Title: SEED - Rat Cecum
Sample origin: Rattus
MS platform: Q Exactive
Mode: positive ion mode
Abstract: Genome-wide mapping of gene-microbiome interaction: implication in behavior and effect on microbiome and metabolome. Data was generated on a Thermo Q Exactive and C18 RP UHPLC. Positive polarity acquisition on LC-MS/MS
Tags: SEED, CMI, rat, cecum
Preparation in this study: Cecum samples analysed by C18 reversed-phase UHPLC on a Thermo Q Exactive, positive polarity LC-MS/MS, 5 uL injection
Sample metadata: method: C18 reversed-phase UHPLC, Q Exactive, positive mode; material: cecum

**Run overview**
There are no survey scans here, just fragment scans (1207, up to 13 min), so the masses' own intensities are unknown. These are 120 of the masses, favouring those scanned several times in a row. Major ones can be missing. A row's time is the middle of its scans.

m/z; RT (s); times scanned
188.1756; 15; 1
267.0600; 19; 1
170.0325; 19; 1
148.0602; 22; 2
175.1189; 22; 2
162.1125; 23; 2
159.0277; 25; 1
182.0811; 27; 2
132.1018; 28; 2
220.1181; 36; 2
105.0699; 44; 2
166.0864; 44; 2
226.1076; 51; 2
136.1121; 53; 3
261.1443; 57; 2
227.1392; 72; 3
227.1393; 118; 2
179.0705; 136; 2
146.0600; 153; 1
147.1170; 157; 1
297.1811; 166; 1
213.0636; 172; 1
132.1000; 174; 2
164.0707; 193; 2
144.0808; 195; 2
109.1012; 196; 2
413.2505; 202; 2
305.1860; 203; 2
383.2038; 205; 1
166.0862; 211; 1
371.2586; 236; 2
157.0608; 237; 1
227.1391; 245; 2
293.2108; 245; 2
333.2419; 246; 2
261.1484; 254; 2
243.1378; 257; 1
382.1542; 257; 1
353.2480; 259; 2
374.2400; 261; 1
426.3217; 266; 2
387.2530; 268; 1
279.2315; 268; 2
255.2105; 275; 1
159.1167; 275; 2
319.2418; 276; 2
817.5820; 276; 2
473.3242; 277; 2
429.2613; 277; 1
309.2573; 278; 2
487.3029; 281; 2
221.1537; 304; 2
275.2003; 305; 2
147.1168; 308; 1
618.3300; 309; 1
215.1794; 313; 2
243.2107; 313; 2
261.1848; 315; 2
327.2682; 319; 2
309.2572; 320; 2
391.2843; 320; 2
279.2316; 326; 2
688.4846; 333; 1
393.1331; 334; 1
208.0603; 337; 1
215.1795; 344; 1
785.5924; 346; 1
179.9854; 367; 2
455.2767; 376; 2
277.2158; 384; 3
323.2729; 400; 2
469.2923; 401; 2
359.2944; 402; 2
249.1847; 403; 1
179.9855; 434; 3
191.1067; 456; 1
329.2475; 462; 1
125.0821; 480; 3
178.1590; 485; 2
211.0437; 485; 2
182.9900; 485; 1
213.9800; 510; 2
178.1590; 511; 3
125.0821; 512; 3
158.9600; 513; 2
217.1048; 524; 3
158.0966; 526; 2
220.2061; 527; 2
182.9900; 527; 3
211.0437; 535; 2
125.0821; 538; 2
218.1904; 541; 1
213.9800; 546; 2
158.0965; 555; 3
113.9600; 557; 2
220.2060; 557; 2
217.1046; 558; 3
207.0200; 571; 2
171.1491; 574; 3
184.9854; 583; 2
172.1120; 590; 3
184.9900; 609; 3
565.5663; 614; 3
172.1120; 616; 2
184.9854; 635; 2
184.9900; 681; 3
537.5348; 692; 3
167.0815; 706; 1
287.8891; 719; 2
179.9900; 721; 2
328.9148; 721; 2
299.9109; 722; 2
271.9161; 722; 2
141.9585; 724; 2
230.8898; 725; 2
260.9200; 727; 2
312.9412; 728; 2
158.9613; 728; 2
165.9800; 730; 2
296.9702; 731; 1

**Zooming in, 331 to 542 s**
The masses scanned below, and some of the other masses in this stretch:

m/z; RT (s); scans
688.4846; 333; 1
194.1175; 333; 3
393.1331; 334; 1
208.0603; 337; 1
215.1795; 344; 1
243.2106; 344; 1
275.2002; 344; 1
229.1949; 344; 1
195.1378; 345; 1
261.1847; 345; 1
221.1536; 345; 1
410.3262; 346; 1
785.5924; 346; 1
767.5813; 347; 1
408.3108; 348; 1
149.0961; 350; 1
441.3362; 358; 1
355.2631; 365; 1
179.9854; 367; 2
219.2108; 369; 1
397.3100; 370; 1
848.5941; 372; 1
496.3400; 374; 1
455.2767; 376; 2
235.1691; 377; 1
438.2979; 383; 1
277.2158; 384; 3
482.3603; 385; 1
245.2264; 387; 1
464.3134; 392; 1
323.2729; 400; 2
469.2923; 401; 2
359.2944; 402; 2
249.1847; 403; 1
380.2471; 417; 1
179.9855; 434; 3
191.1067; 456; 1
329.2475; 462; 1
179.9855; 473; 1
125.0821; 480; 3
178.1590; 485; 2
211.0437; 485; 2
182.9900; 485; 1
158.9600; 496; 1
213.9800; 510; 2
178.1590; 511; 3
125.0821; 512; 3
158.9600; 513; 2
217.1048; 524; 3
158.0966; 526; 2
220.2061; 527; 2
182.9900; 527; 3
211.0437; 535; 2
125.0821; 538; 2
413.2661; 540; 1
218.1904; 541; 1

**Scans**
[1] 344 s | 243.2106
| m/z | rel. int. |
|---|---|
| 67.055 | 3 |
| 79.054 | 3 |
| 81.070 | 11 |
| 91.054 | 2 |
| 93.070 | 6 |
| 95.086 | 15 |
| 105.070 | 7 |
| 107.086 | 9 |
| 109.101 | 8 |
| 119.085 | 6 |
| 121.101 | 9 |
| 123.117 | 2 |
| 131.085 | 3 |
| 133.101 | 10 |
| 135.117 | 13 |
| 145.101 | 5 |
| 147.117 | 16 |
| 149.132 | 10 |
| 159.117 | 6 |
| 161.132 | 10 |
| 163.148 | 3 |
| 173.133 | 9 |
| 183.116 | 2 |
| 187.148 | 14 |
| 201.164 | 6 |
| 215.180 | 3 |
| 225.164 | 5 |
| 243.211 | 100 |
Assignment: Composition C18H27+; not identified further. (p = 1.00).
Peaks: 67.055 = C5H7+ | 79.054 = C6H7+ | 81.070 = C6H9+ | 91.054 = C7H7+ | 93.070 = C7H9+ | 95.086 = C7H11+ | 105.070 = C8H9+ | 107.086 = C8H11+ | 109.101 = C8H13+ | 119.085 = C9H11+ | 121.101 = C9H13+ | 123.117 = C9H15+ | 131.085 = C10H11+ | 133.101 = C10H13+ | 135.117 = C10H15+ | 145.101 = C11H13+ | 147.117 = C11H15+ | 149.132 = C11H17+ | 159.117 = C12H15+ | 161.132 = C12H17+ | 163.148 = C12H19+ | 173.133 = C13H17+ | 187.148 = C14H19+ | 201.164 = C15H21+ | 215.180 = C16H23+ | 243.211 = C18H27+ (precursor)

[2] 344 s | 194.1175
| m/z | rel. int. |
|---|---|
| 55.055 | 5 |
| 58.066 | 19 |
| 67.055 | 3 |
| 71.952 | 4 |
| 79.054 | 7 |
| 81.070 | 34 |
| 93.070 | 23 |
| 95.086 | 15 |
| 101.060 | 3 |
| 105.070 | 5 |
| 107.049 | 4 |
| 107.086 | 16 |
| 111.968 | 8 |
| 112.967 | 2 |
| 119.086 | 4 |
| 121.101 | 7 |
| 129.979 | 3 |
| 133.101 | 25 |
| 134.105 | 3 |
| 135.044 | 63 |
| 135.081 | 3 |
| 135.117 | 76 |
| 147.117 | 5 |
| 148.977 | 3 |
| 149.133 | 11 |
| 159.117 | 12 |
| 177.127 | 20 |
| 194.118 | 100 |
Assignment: Composition C11H16NO2+; not identified further. (p = 1.00).
Peaks: 55.055 = C4H7+ | 58.066 = C3H8N+ | 79.054 = C6H7+ | 81.070 = C6H9+ | 93.070 = C7H9+ | 95.086 = C7H11+ | 105.070 = C8H9+ | 107.049 = C7H7O+ | 107.086 = C8H11+ | 119.086 = C9H11+ | 121.101 = C9H13+ | 133.101 = C10H13+ | 135.044 = C8H7O2+ | 135.117 = C10H15+ | 194.118 = C11H16NO2+ (precursor)

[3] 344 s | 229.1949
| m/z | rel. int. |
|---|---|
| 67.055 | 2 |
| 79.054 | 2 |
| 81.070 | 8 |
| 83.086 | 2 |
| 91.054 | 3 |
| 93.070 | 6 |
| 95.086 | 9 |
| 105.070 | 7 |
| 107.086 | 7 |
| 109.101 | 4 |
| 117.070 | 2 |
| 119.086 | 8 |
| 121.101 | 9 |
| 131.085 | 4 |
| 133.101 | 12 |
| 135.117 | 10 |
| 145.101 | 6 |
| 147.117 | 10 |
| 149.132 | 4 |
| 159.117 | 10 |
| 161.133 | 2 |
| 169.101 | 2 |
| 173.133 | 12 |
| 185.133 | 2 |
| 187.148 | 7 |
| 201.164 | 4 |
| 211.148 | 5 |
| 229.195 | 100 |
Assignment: Composition C17H25+; not identified further. (p = 0.99).
Peaks: 67.055 = C5H7+ | 79.054 = C6H7+ | 81.070 = C6H9+ | 83.086 = C6H11+ | 91.054 = C7H7+ | 93.070 = C7H9+ | 95.086 = C7H11+ | 105.070 = C8H9+ | 107.086 = C8H11+ | 109.101 = C8H13+ | 117.070 = C9H9+ | 119.086 = C9H11+ | 121.101 = C9H13+ | 131.085 = C10H11+ | 133.101 = C10H13+ | 135.117 = C10H15+ | 145.101 = C11H13+ | 147.117 = C11H15+ | 149.132 = C11H17+ | 159.117 = C12H15+ | 161.133 = C12H17+ | 173.133 = C13H17+ | 185.133 = C14H17+ | 187.148 = C14H19+ | 201.164 = C15H21+ | 229.195 = C17H25+ (precursor)

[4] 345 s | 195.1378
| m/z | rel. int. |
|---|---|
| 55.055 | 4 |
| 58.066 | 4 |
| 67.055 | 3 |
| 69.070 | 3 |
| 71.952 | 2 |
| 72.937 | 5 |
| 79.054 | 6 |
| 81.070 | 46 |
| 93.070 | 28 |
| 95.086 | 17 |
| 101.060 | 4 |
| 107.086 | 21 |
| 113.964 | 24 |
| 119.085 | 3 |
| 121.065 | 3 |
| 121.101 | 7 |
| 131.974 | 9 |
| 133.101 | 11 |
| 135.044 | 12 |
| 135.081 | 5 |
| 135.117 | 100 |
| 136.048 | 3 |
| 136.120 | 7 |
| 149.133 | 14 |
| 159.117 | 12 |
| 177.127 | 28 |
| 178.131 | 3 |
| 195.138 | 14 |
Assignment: Likely formula C12H18O2 ([M+H]+, ion C12H19O2+). (p = 0.96). Class: Lactones.
Peaks: 55.055 = C4H7+ | 79.054 = C6H7+ | 81.070 = C6H9+ | 93.070 = C7H9+ | 95.086 = C7H11+ | 101.060 = C5H9O2+ | 107.086 = C8H11+ | 121.101 = C9H13+ | 133.101 = C10H13+ | 135.081 = C9H11O+ | 135.117 = C10H15+ | 149.133 = C11H17+ | 159.117 = C12H15+ | 177.127 = C12H17O+ | 195.138 = C12H19O2+ (precursor)

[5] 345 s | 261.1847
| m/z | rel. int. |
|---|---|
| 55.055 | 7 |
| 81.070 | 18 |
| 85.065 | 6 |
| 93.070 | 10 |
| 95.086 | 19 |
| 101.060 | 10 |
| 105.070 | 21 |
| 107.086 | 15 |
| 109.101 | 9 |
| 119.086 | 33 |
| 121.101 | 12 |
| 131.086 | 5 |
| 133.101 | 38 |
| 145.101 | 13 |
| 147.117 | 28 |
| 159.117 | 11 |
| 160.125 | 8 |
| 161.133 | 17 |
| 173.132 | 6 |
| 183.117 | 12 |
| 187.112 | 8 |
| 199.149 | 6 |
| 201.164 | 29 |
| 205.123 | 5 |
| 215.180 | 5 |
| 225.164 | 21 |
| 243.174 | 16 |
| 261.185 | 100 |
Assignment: Composition C17H25O2+; not identified further. (p = 1.00).
Peaks: 55.055 = C4H7+ | 81.070 = C6H9+ | 85.065 = C5H9O+ | 93.070 = C7H9+ | 95.086 = C7H11+ | 101.060 = C5H9O2+ | 105.070 = C8H9+ | 107.086 = C8H11+ | 109.101 = C8H13+ | 119.086 = C9H11+ | 121.101 = C9H13+ | 131.086 = C10H11+ | 133.101 = C10H13+ | 145.101 = C11H13+ | 147.117 = C11H15+ | 159.117 = C12H15+ | 160.125 = C12H16+• | 161.133 = C12H17+ | 173.132 = C13H17+ | 183.117 = C14H15+ | 187.112 = C13H15O+ | 199.149 = C15H19+ | 201.164 = C15H21+ | 205.123 = C13H17O2+ | 215.180 = C16H23+ | 225.164 = C17H21+ | 243.174 = C17H23O+ | 261.185 = C17H25O2+ (precursor)

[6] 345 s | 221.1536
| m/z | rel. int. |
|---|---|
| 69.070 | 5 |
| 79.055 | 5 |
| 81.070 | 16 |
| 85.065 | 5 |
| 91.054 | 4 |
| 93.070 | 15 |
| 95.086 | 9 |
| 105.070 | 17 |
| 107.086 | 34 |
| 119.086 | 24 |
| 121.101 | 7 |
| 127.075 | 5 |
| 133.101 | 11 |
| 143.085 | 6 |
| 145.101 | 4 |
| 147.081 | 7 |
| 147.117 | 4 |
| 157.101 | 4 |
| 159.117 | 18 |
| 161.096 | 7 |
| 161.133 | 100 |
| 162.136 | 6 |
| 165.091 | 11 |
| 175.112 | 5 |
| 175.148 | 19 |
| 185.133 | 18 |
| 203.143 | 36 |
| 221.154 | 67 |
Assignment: Composition C14H21O2+; not identified further. (p = 1.00).
Peaks: 69.070 = C5H9+ | 79.055 = C6H7+ | 81.070 = C6H9+ | 85.065 = C5H9O+ | 93.070 = C7H9+ | 95.086 = C7H11+ | 105.070 = C8H9+ | 107.086 = C8H11+ | 119.086 = C9H11+ | 121.101 = C9H13+ | 127.075 = C7H11O2+ | 133.101 = C10H13+ | 143.085 = C11H11+ | 145.101 = C11H13+ | 147.081 = C10H11O+ | 159.117 = C12H15+ | 161.096 = C11H13O+ | 161.133 = C12H17+ | 165.091 = C10H13O2+ | 175.112 = C12H15O+ | 175.148 = C13H19+ | 185.133 = C14H17+ | 203.143 = C14H19O+ | 221.154 = C14H21O2+ (precursor)

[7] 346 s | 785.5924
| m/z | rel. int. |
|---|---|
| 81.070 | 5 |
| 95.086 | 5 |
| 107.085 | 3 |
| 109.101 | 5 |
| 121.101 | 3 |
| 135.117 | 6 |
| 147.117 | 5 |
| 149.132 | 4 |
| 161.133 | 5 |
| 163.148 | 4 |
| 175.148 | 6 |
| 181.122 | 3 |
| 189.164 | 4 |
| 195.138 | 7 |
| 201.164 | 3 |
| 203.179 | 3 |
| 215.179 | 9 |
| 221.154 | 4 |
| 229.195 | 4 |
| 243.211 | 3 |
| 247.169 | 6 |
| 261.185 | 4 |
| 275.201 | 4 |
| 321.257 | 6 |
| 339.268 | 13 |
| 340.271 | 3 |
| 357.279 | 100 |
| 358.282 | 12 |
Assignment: Composition C48H81O8+; not identified further. (p = 1.00). Class: Steroids and steroid derivatives.
Peaks: 81.070 = C6H9+ | 95.086 = C7H11+ | 109.101 = C8H13+ | 135.117 = C10H15+ | 147.117 = C11H15+ | 149.132 = C11H17+ | 161.133 = C12H17+ | 175.148 = C13H19+ | 195.138 = C12H19O2+ | 215.179 = C16H23+ | 221.154 = C14H21O2+ | 247.169 = C16H23O2+ | 321.257 = C24H33+ | 339.268 = C24H35O+ | 357.279 = C24H37O2+

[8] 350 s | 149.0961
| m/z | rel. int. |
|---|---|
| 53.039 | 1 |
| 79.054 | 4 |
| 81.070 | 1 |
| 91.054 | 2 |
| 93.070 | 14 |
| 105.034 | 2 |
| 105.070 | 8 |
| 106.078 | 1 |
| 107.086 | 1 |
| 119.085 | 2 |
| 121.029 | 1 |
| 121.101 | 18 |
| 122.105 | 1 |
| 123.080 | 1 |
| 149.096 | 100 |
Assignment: Composition C10H13O+; not identified further. (p = 1.00).
Peaks: 79.054 = C6H7+ | 91.054 = C7H7+ | 93.070 = C7H9+ | 105.034 = C7H5O+ | 105.070 = C8H9+ | 107.086 = C8H11+ | 119.085 = C9H11+ | 121.101 = C9H13+ | 123.080 = C8H11O+ | 149.096 = C10H13O+ (precursor)

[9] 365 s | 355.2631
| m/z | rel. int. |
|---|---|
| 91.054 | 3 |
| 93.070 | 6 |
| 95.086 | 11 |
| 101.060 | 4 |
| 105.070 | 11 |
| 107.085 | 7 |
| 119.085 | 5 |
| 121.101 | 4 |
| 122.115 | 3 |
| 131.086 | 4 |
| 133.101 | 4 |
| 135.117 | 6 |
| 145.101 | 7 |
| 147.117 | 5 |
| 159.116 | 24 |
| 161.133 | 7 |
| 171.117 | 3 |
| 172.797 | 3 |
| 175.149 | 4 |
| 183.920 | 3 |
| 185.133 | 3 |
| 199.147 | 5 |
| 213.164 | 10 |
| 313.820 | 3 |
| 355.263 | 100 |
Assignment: Composition C24H35O2+; not identified further. (p = 1.00). Class: Steroids and steroid derivatives.
Peaks: 91.054 = C7H7+ | 93.070 = C7H9+ | 95.086 = C7H11+ | 101.060 = C5H9O2+ | 105.070 = C8H9+ | 107.085 = C8H11+ | 119.085 = C9H11+ | 121.101 = C9H13+ | 131.086 = C10H11+ | 133.101 = C10H13+ | 135.117 = C10H15+ | 145.101 = C11H13+ | 147.117 = C11H15+ | 159.116 = C12H15+ | 161.133 = C12H17+ | 171.117 = C13H15+ | 175.149 = C13H19+ | 185.133 = C14H17+ | 199.147 = C15H19+ | 213.164 = C16H21+ | 355.263 = C24H35O2+ (precursor)
Structure candidates for C24H38O4 [M+H-2H2O]+, most likely first: Apocholic acid, CC(CCC(=O)O)C1CCC2=C3CCC4CC(O)CCC4(C)C3CC(O)C21C: 0.12 | CC(CCC(=O)O)C1CCC2C3CC(=O)C4CC(O)CCC4(C)C3CCC12C: 0.08 | 3a,7k-chenodeoxy-cholic-acid, CC(CCC(=O)O)C1CCC2C3C(=O)CC4CC(O)CCC4(C)C3CCC12C: 0.08 | something else: 0.72

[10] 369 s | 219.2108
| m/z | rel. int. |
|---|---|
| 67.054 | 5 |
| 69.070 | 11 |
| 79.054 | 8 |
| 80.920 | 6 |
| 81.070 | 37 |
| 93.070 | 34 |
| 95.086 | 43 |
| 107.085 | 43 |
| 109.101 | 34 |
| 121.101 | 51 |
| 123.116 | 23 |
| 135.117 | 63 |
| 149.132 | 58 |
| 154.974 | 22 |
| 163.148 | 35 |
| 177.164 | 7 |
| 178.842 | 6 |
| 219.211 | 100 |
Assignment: Composition C16H27+; not identified further. (p = 1.00).
Peaks: 67.054 = C5H7+ | 69.070 = C5H9+ | 79.054 = C6H7+ | 81.070 = C6H9+ | 93.070 = C7H9+ | 95.086 = C7H11+ | 107.085 = C8H11+ | 109.101 = C8H13+ | 121.101 = C9H13+ | 123.116 = C9H15+ | 135.117 = C10H15+ | 149.132 = C11H17+ | 163.148 = C12H19+ | 177.164 = C13H21+ | 219.211 = C16H27+ (precursor)

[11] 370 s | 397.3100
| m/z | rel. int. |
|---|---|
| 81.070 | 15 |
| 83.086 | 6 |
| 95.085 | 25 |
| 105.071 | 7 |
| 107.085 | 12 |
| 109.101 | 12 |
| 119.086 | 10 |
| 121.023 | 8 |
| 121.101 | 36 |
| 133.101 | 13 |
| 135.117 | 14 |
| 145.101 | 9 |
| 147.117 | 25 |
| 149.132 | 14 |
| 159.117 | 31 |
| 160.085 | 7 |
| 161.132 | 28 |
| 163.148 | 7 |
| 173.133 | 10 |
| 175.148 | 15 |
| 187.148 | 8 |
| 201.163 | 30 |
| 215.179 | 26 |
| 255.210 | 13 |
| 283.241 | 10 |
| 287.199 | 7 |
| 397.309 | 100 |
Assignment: Composition C27H41O2+; not identified further. (p = 0.99).
Peaks: 81.070 = C6H9+ | 83.086 = C6H11+ | 95.085 = C7H11+ | 105.071 = C8H9+ | 107.085 = C8H11+ | 109.101 = C8H13+ | 119.086 = C9H11+ | 121.101 = C9H13+ | 133.101 = C10H13+ | 135.117 = C10H15+ | 145.101 = C11H13+ | 147.117 = C11H15+ | 149.132 = C11H17+ | 159.117 = C12H15+ | 161.132 = C12H17+ | 163.148 = C12H19+ | 173.133 = C13H17+ | 175.148 = C13H19+ | 187.148 = C14H19+ | 201.163 = C15H21+ | 215.179 = C16H23+ | 255.210 = C19H27+ | 397.309 = C27H41O2+ (precursor)

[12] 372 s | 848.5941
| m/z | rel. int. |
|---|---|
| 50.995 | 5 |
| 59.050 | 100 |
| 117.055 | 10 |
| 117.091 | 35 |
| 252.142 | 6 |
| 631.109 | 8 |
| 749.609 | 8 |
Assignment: Low-mass fragments fit 117.091 C6H13O2+, 117.055 C5H9O3+, 59.050 C3H7O+. No confident formula. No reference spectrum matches.

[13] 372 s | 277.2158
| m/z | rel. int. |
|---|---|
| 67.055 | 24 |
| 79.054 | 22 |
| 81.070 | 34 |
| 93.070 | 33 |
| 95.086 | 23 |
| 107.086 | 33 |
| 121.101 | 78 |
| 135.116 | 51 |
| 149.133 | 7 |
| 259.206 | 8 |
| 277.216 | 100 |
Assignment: Composition C18H29O2+; not identified further. (p = 1.00). Class: Fatty Acyls.
Peaks: 67.055 = C5H7+ | 79.054 = C6H7+ | 81.070 = C6H9+ | 93.070 = C7H9+ | 95.086 = C7H11+ | 107.086 = C8H11+ | 121.101 = C9H13+ | 135.116 = C10H15+ | 149.133 = C11H17+ | 259.206 = C18H27O+ | 277.216 = C18H29O2+ (precursor)

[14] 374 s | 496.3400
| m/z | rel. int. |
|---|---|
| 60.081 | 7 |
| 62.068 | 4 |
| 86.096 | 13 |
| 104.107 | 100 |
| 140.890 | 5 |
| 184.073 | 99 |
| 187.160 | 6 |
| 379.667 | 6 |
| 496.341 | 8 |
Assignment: lysophosphatidylcholine; LPC 16:0; C24H50NO7P; [M+H]+. The spectrum gives chain length, not branching or attachment site.
Peaks: 60.081 = C3H10N+ | 86.096 = C5H12N+ | 104.107 = C5H14NO+ | 184.073 = C5H15NO4P+ | 496.341 = C24H51NO7P+ (precursor)

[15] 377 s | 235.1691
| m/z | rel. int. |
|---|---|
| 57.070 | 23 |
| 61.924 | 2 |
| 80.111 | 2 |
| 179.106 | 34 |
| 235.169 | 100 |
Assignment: Likely formula C15H22O2 ([M+H]+, ion C15H23O2+). (p = 0.94).
Peaks: 57.070 = C4H9+ | 179.106 = C11H15O2+ | 235.169 = C15H23O2+ (precursor)
Structure candidates for C15H22O2 [M+H]+, most likely first: 3,5-Ditert-butyl-4-hydroxybenzaldehyde, CC(C)(C)c1cc(C=O)cc(C(C)(C)C)c1O: 0.34 | 3,5-Di-tert-butylsalicylaldehyde, CC(C)(C)c1cc(C=O)c(O)c(C(C)(C)C)c1: 0.07 | something else: 0.59

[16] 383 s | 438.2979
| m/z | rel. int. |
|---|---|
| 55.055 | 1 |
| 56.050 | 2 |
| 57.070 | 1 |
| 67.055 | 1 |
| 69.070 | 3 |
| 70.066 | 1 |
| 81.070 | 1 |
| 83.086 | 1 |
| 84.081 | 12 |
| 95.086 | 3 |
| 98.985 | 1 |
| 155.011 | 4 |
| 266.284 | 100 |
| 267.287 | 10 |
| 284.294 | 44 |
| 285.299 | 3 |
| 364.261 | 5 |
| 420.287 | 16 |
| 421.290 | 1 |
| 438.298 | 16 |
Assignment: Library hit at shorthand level: LPE O-16:1 | C21H44NO6P | [M+H]+. Double-bond position and branching are not determined.
Peaks: 81.070 = C6H9+ | 83.086 = C6H11+ | 84.081 = C5H10N+ | 95.086 = C7H11+ | 98.985 = H4O4P+ | 155.011 = C3H8O5P+ | 266.284 = C18H36N+ | 284.294 = C18H38NO+ | 364.261 = C18H39NO4P+ | 420.287 = C21H43NO5P+ | 438.298 = C21H45NO6P+ (precursor)

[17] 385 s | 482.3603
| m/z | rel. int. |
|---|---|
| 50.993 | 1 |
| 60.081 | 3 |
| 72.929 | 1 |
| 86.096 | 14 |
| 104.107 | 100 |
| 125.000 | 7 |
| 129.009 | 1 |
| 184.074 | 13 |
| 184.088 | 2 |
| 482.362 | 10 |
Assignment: C24H52NO6P, seen as [M+H]+: LPC O-16:0. Class: ether lysophosphatidylcholine.
Peaks: 60.081 = C3H10N+ | 86.096 = C5H12N+ | 104.107 = C5H14NO+ | 125.000 = C2H6O4P+ | 184.074 = C5H15NO4P+ | 482.362 = C24H53NO6P+ (precursor)

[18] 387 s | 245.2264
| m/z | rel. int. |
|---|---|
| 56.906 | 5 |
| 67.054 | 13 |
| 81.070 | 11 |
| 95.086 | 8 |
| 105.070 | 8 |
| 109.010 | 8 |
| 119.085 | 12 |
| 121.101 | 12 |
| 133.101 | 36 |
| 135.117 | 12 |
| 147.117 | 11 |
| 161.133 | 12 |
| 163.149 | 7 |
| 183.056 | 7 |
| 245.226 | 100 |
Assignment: Composition C18H29+; not identified further. (p = 1.00).
Peaks: 67.054 = C5H7+ | 81.070 = C6H9+ | 95.086 = C7H11+ | 105.070 = C8H9+ | 119.085 = C9H11+ | 121.101 = C9H13+ | 133.101 = C10H13+ | 135.117 = C10H15+ | 147.117 = C11H15+ | 161.133 = C12H17+ | 163.149 = C12H19+ | 245.226 = C18H29+ (precursor)

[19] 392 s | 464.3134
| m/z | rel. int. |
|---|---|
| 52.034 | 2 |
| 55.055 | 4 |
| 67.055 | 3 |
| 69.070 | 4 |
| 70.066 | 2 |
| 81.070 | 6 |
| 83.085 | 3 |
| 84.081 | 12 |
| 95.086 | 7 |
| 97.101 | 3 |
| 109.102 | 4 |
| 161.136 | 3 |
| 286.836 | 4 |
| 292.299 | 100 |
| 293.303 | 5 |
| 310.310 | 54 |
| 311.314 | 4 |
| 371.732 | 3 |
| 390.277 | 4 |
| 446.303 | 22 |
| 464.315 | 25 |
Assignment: Likely formula C23H46NO6P ([M+H]+, ion C23H47NO6P+). (p = 0.97). Class: Glycerophospholipids.
Peaks: 81.070 = C6H9+ | 84.081 = C5H10N+ | 95.086 = C7H11+ | 292.299 = C20H38N+ | 310.310 = C20H40NO+ | 390.277 = C20H41NO4P+ | 446.303 = C23H45NO5P+ | 464.315 = C23H47NO6P+ (precursor)
Structure candidates for C23H46NO6P [M+H]+, most likely first: CCCCCC=CCC=CCCCCCCCCNCCOP(=O)(O)OCC(O)CO (in silico): 0.13 | something else: 0.87

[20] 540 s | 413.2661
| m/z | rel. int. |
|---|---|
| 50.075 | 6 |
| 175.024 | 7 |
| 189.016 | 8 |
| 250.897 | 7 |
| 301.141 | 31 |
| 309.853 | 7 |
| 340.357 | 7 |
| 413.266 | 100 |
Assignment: [M+Na]+ of C24H38O4; a weak lead is Dioctyl Phthalate, CCCCCCCCOC(=O)c1ccccc1C(=O)OCCCCCCCC or something close to it. (p = 0.55). Class: Benzene and substituted derivatives.
Peaks: 189.016 = C8H6NaO4+ | 301.141 = C16H22NaO4+ | 413.266 = C24H38NaO4+ (precursor)

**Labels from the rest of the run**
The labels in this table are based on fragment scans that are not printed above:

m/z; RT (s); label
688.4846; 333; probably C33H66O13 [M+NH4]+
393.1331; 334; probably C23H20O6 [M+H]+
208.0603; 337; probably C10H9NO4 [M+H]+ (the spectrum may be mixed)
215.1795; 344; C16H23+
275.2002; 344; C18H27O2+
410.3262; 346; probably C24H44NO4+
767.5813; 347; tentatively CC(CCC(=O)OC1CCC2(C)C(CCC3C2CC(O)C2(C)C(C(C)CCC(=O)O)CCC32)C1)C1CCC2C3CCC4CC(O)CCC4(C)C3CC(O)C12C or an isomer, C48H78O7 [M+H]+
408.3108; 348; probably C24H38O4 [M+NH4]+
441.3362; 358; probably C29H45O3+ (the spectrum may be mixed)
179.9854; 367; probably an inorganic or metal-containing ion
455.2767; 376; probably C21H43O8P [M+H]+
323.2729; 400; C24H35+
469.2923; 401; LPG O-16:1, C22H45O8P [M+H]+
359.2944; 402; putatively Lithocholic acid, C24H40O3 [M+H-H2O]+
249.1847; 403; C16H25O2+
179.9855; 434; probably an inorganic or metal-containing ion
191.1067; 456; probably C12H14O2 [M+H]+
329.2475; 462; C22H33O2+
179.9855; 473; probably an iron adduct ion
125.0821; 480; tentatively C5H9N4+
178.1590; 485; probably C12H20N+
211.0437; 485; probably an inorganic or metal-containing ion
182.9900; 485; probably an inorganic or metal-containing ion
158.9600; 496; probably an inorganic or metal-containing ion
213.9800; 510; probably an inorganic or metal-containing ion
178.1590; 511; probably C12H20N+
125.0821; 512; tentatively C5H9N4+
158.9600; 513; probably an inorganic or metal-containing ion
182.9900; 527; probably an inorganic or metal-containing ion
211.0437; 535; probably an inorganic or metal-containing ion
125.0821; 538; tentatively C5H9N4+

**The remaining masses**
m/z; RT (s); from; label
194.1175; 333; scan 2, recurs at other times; C11H16NO2+ (perhaps background, or a peak's tail)
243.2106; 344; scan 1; C18H27+
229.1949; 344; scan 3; C17H25+
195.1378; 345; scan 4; probably C12H18O2 [M+H]+
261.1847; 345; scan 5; C17H25O2+
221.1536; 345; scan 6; C14H21O2+
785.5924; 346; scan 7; C48H81O8+
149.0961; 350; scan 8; C10H13O+
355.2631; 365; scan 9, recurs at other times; C24H35O2+ (perhaps background, or a peak's tail)
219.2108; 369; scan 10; C16H27+
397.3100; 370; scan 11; C27H41O2+
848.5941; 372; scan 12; no label
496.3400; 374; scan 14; LPC 16:0, C24H50NO7P [M+H]+
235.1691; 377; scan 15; probably C15H22O2 [M+H]+
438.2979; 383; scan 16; putatively LPE O-16:1, C21H44NO6P [M+H]+
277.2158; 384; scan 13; C18H29O2+
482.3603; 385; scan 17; putatively LPC O-16:0, C24H52NO6P [M+H]+
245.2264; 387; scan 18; C18H29+
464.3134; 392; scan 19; probably C23H46NO6P [M+H]+
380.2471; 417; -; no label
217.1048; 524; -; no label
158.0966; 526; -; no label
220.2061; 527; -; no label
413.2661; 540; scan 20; tentatively Dioctyl Phthalate or an isomer, C24H38O4 [M+Na]+, usually a lab contaminant
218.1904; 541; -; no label